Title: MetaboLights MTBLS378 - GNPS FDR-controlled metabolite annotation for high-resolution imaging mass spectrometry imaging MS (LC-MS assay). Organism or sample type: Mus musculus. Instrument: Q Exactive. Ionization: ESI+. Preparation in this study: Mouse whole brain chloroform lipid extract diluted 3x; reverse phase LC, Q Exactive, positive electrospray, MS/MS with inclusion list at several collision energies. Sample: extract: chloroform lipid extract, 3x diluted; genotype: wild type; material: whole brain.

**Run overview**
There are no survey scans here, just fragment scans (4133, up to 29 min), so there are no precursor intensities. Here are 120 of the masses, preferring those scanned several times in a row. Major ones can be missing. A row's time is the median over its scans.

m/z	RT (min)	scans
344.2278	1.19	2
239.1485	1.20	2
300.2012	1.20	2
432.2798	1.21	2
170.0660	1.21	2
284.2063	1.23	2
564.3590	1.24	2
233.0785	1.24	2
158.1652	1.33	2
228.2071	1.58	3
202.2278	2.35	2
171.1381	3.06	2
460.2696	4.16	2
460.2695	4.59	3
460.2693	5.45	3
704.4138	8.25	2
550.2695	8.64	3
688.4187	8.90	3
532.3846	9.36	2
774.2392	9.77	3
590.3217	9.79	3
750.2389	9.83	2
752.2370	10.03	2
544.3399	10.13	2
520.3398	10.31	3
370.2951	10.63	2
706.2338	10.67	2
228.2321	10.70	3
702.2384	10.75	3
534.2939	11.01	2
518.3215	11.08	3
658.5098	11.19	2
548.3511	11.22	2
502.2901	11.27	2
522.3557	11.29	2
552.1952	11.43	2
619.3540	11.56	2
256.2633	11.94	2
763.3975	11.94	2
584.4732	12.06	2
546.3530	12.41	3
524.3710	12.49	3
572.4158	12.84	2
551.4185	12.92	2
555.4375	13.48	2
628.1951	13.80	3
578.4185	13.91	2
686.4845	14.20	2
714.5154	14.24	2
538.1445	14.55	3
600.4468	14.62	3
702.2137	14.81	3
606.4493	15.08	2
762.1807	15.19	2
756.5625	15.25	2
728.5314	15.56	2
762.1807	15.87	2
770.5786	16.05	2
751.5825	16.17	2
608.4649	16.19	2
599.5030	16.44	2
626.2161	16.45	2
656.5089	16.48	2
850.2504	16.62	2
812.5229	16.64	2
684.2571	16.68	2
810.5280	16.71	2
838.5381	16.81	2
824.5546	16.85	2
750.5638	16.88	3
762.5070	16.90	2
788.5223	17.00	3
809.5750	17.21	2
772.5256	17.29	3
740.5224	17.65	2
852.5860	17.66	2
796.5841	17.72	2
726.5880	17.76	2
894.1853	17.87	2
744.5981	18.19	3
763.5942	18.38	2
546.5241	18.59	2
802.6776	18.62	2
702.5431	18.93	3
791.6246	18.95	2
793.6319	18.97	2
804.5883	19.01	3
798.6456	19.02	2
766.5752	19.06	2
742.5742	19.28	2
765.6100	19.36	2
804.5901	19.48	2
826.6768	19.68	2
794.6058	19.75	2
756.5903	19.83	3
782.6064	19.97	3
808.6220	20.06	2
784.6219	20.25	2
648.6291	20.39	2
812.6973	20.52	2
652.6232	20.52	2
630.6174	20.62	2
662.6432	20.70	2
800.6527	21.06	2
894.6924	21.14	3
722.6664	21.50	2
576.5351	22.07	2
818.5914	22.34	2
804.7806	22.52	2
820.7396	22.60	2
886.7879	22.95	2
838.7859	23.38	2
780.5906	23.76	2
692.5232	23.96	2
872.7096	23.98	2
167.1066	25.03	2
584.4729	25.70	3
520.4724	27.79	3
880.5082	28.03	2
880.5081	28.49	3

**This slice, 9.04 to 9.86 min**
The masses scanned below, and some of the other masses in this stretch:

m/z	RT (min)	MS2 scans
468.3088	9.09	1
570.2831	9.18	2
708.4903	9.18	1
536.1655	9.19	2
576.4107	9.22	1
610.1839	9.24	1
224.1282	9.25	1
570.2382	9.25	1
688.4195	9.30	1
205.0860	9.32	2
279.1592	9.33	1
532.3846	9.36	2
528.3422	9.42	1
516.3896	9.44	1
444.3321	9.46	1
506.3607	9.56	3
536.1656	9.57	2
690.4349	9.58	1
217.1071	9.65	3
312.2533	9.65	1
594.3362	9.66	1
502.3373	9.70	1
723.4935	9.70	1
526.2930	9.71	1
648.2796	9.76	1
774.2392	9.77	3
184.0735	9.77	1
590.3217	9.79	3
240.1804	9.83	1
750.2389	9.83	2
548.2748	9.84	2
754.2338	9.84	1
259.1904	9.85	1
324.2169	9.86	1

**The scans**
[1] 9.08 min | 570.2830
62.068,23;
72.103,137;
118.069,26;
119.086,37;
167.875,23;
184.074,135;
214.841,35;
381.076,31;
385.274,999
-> A weak lead: LPS 22:6, C28H44NO9P, [M+H]+.
Annotated peaks: 385.274 C25H37O3+

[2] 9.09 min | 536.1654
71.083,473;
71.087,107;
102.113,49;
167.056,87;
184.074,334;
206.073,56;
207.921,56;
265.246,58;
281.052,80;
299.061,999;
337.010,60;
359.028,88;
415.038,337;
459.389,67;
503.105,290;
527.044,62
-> Reads as siloxane background ion.

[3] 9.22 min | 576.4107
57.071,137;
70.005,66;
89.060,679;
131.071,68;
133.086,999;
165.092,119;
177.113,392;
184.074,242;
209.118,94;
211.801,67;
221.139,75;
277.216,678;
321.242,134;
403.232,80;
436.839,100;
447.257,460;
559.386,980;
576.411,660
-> [M+NH4]+ of C30H54O9, probably Anapoe-X-114, CC(C)(C)CC(C)(C)c1ccc(OCCOCCOCCOCCOCCOCCOCCOCCO)cc1. Likely class: Benzene and substituted derivatives.
Annotated peaks: 89.060 C4H9O2+ | 131.071 C6H11O3+ | 133.086 C6H13O3+ | 165.092 C10H13O2+ | 177.113 C8H17O4+ | 209.118 C12H17O3+ | 221.139 C10H21O5+ | 277.216 C18H29O2+ | 403.232 C20H35O8+ | 447.257 C22H39O9+ | 559.386 C30H55O9+ (NH3 lost) | 576.411 C30H58NO9+ precursor
Possible structures for C30H54O9 [M+NH4]+ (probability): Anapoe-X-114, CC(C)(C)CC(C)(C)c1ccc(OCCOCCOCCOCCOCCOCCOCCOCCO)cc1 72% | CCCCCCCCc1ccc(OCCOCCOCCOCCOCCOCCOCCOCCO)cc1 5% | none of these 23%

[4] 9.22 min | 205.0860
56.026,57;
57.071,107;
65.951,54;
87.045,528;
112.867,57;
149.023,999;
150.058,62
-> Ion formula C12H13O3+; adduct and structure open.
Annotated peaks: 57.071 C4H9+ | 87.045 C4H7O2+ | 149.023 C8H5O3+ (C4H8 lost)

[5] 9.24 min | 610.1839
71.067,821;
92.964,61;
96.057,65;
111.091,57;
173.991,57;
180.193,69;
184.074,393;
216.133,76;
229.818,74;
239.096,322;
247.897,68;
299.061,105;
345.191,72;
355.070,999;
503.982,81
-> Reads as siloxane background ion. This scan alone may not settle the call.

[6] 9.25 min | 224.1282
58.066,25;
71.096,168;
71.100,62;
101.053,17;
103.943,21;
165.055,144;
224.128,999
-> Ion formula C12H18NO3+; adduct and structure open. This scan alone may not settle the call.

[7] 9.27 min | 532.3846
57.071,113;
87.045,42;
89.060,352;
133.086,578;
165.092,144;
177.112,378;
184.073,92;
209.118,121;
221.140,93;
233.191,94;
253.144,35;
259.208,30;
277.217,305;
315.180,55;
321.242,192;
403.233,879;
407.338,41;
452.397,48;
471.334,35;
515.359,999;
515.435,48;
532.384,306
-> [M+NH4]+ of C28H50O8, probably CC(C)(C)CC(C)(C)c1ccc(OCCOCCOCCOCCOCCOCCOCCO)cc1. Likely class: Benzene and substituted derivatives.
Annotated peaks: 57.071 C4H9+ | 87.045 C4H7O2+ | 165.092 C10H13O2+ | 209.118 C12H17O3+ | 277.217 C18H29O2+ | 315.180 C16H27O6+ | 403.233 C20H35O8+ | 407.338 C22H47O6+ | 515.359 C28H51O8+ (NH3 lost) | 532.384 C28H54NO8+ precursor
Possible structures for C28H50O8 [M+NH4]+ (probability): CC(C)(C)CC(C)(C)c1ccc(OCCOCCOCCOCCOCCOCCOCCO)cc1 71% | CCCCCC(C)(C)c1ccc(OCCOCCOCCOCCOCCOCCOCCO)cc1 3% | none of these 26%

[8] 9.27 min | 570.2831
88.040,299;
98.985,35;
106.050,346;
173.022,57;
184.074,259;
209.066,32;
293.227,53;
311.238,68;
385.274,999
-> Probably LPS 22:6, C28H44NO9P, as [M+H]+.
Annotated peaks: 88.040 C3H6NO2+ | 106.050 C3H8NO3+ | 173.022 C3H10O6P+ | 293.227 C22H29+ | 311.238 C22H31O+ | 385.274 C25H37O3+

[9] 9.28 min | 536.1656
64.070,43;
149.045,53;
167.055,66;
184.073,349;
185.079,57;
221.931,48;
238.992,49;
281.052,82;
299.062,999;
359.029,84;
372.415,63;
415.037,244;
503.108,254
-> Reads as siloxane background ion.

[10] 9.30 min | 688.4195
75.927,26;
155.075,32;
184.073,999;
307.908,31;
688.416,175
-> A weak lead: PS 29:3, C35H62NO10P, [M+H]+.

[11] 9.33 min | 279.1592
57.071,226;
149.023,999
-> Tentatively Dibutyl phthalate, CCCCOC(=O)c1ccccc1C(=O)OCCCC or a related isomer (C16H22O4, [M+H]+).
Annotated peaks: 57.071 C4H9+ | 149.023 C8H5O3+

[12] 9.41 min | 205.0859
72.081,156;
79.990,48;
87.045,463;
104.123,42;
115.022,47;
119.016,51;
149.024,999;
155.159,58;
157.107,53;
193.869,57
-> Ion C12H13O3+, likely [M+H]+ of C12H12O3; structure open.
Annotated peaks: 87.045 C4H7O2+ | 149.024 C8H5O3+ (C4H8 lost)
Possible structures (probability): Monobutyl phthalate, CCCCOC(=O)c1ccccc1C(=O)O as [M+H-H2O]+ 10% | 5'-methylspiro[2-benzofuran-3,2'-oxolane]-1-one, CC1CCC2(OC(=O)c3ccccc32)O1 as [M+H]+ 4% | none of these 86%

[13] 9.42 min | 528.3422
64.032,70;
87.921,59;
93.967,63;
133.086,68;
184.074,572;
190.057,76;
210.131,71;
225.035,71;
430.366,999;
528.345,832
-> A weak lead: CerP 26:1;O2, C26H52NO6P, [M+Na]+.
Annotated peaks: 430.366 C26H49NNaO2+ (H3PO4 lost) | 528.345 C26H52NNaO6P+ precursor

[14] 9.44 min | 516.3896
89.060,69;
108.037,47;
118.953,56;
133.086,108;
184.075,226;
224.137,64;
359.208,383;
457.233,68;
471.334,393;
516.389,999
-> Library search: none. No formula scored well. Precursor loses C2H7N to 471.334. Low-mass fragments fit 133.086 C6H13O3+, 89.060 C4H9O2+.

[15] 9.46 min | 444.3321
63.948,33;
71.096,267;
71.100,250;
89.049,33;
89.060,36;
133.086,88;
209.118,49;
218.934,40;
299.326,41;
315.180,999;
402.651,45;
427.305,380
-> [M+NH4]+ of C24H42O6; best candidate, uncertain: CC(C)(C)CC(C)(C)c1ccc(OCCOCCOCCOCCOCCO)cc1.
Annotated peaks: 209.118 C12H17O3+ | 315.180 C16H27O6+ | 427.305 C24H43O6+ (NH3 lost)
Possible structures for C24H42O6 [M+NH4]+ (probability): CC(C)(C)CC(C)(C)c1ccc(OCCOCCOCCOCCOCCO)cc1 70% | CCCCCC(C)(C)c1ccc(OCCOCCOCCOCCOCCO)cc1 3% | none of these 27%

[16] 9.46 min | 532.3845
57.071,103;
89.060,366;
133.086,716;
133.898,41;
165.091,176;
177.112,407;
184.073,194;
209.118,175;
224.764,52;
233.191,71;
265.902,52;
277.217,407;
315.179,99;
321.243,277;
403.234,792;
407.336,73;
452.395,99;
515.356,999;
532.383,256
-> [M+NH4]+ of C28H50O8, probably CC(C)(C)CC(C)(C)c1ccc(OCCOCCOCCOCCOCCOCCOCCO)cc1.
Annotated peaks: 57.071 C4H9+ | 165.091 C10H13O2+ | 209.118 C12H17O3+ | 233.191 C16H25O+ | 277.217 C18H29O2+ | 315.179 C16H27O6+ | 403.234 C20H35O8+ | 407.336 C22H47O6+ | 515.356 C28H51O8+ (NH3 lost) | 532.383 C28H54NO8+ precursor
Possible structures for C28H50O8 [M+NH4]+ (probability): CC(C)(C)CC(C)(C)c1ccc(OCCOCCOCCOCCOCCOCCOCCO)cc1 71% | CCCCCC(C)(C)c1ccc(OCCOCCOCCOCCOCCOCCOCCO)cc1 3% | none of these 26%

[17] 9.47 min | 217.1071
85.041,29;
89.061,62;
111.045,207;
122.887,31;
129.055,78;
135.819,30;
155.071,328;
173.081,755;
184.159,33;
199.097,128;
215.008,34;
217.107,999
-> [M+H]+ of C10H16O5; best candidate, uncertain: Lactone G (AA-DEG), O=C1CCCCC(=O)OCCOCCO1. This scan alone may not settle the call.
Annotated peaks: 89.061 C4H9O2+ | 111.045 C6H7O2+ | 129.055 C6H9O3+ (C4H8O2 lost) | 155.071 C8H11O3+ (C2H6O2 lost) | 173.081 C8H13O4+ (C2H4O lost) | 199.097 C10H15O4+ (H2O lost) | 217.107 C10H17O5+ precursor
Possible structures for C10H16O5 [M+H]+ (probability): Lactone G (AA-DEG), O=C1CCCCC(=O)OCCOCCO1 58% | none of these 42%

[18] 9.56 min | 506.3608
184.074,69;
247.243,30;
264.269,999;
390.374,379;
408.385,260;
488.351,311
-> Probably CerP 26:1;O2, C26H52NO6P, as [M+H]+.
Annotated peaks: 264.269 C18H34N+ | 408.385 C26H50NO2+ (H3PO4 lost) | 488.351 C26H51NO5P+ (H2O lost)

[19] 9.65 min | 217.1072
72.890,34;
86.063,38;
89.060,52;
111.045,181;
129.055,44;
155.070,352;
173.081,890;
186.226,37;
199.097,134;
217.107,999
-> Ion formula C10H17O5+; adduct and structure open. This scan alone may not settle the call.
Annotated peaks: 89.060 C4H9O2+ | 111.045 C6H7O2+ | 129.055 C6H9O3+ (C4H8O2 lost) | 155.070 C8H11O3+ (C2H6O2 lost) | 173.081 C8H13O4+ (C2H4O lost) | 199.097 C10H15O4+ (H2O lost) | 217.107 C10H17O5+ precursor

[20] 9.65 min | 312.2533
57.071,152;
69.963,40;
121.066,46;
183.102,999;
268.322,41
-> [M+NH4]+ of C18H30O3, probably NP-40, CC(C)(C)CC(C)(C)c1ccc(OCCOCCO)cc1.
Annotated peaks: 57.071 C4H9+ | 121.066 C8H9O+ | 183.102 C10H15O3+
Possible structures for C18H30O3 [M+NH4]+ (probability): NP-40, CC(C)(C)CC(C)(C)c1ccc(OCCOCCO)cc1 81% | none of these 19%

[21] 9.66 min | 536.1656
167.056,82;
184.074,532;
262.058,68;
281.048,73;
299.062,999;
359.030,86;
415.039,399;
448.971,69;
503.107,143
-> Reads as siloxane background ion.

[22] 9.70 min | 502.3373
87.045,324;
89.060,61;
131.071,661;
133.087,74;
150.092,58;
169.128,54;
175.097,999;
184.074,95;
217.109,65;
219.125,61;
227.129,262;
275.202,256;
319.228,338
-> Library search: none. No formula scored well. Low-mass fragments fit 133.087 C6H13O3+, 131.071 C6H11O3+, 89.060 C4H9O2+.

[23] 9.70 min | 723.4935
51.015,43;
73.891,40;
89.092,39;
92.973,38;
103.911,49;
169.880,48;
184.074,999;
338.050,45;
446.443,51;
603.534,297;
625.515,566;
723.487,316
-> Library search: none. Candidate ion formulas, none certain: C39H73NaO8P+ 0.32. Precursor loses H3PO4 to 625.515.

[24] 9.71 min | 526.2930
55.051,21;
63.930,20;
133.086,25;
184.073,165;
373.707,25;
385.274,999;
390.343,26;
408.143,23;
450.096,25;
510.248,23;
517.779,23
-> Best ion formula, uncertain: C27H45NO7P+. Likely class: Glycerophospholipids.
Annotated peaks: 385.274 C25H37O3+

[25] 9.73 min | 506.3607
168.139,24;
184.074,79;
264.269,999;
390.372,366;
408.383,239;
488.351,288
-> Probably CerP 26:1;O2, C26H52NO6P, as [M+H]+.
Annotated peaks: 264.269 C18H34N+ | 408.383 C26H50NO2+ (H3PO4 lost) | 488.351 C26H51NO5P+ (H2O lost)

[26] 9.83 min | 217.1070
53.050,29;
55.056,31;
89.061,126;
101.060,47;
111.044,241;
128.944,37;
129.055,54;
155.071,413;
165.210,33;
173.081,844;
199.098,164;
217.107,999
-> Ion formula C10H17O5+; adduct and structure open. This scan alone may not settle the call.
Annotated peaks: 89.061 C4H9O2+ | 101.060 C5H9O2+ | 111.044 C6H7O2+ | 129.055 C6H9O3+ (C4H8O2 lost) | 155.071 C8H11O3+ (C2H6O2 lost) | 173.081 C8H13O4+ (C2H4O lost) | 199.098 C10H15O4+ (H2O lost) | 217.107 C10H17O5+ precursor

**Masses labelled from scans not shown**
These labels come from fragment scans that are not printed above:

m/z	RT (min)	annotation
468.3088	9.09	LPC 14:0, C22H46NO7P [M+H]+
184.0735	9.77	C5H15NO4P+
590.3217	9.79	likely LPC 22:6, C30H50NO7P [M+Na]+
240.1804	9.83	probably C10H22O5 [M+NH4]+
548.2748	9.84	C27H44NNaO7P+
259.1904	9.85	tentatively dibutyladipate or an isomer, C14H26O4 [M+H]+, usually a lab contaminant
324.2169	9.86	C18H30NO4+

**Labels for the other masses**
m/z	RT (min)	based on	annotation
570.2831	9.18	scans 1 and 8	likely LPS 22:6, C28H44NO9P [M+H]+
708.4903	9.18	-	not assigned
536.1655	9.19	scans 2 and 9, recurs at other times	probably a siloxane background ion (perhaps background, or a peak's tail)
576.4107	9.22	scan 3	likely Anapoe-X-114, C30H54O9 [M+NH4]+, usually a lab contaminant
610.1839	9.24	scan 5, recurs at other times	probably a siloxane background ion (perhaps background, or a peak's tail)
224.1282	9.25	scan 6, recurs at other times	probably C12H18NO3+ (perhaps background, or a peak's tail)
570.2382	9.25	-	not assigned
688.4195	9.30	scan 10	tentatively PS 29:3, C35H62NO10P [M+H]+
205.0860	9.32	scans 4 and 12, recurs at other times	probably C12H12O3 [M+H]+ (perhaps background, or a peak's tail)
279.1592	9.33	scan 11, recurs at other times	tentatively Dibutyl phthalate or an isomer, C16H22O4 [M+H]+, usually a lab contaminant (perhaps background, or a peak's tail)
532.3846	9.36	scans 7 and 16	likely CC(C)(C)CC(C)(C)c1ccc(OCCOCCOCCOCCOCCOCCOCCO)cc1, C28H50O8 [M+NH4]+, usually a lab contaminant
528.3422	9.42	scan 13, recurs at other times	tentatively CerP 26:1;O2, C26H52NO6P [M+Na]+, often an added standard (perhaps background, or a peak's tail)
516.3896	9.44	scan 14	not assigned
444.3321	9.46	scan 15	tentatively CC(C)(C)CC(C)(C)c1ccc(OCCOCCOCCOCCOCCO)cc1, C24H42O6 [M+NH4]+, usually a lab contaminant
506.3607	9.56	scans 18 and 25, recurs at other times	likely CerP 26:1;O2, C26H52NO6P [M+H]+, often an added standard (perhaps background, or a peak's tail)
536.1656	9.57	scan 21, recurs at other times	probably a siloxane background ion (perhaps background, or a peak's tail)
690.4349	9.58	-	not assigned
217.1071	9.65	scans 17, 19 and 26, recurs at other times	tentatively Lactone G (AA-DEG), C10H16O5 [M+H]+, usually a lab contaminant (perhaps background, or a peak's tail)
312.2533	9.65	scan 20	likely NP-40, C18H30O3 [M+NH4]+, usually a lab contaminant
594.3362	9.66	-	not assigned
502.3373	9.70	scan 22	not assigned
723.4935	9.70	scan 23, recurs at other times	not assigned (perhaps background, or a peak's tail)
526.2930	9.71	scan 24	tentatively C27H45NO7P+
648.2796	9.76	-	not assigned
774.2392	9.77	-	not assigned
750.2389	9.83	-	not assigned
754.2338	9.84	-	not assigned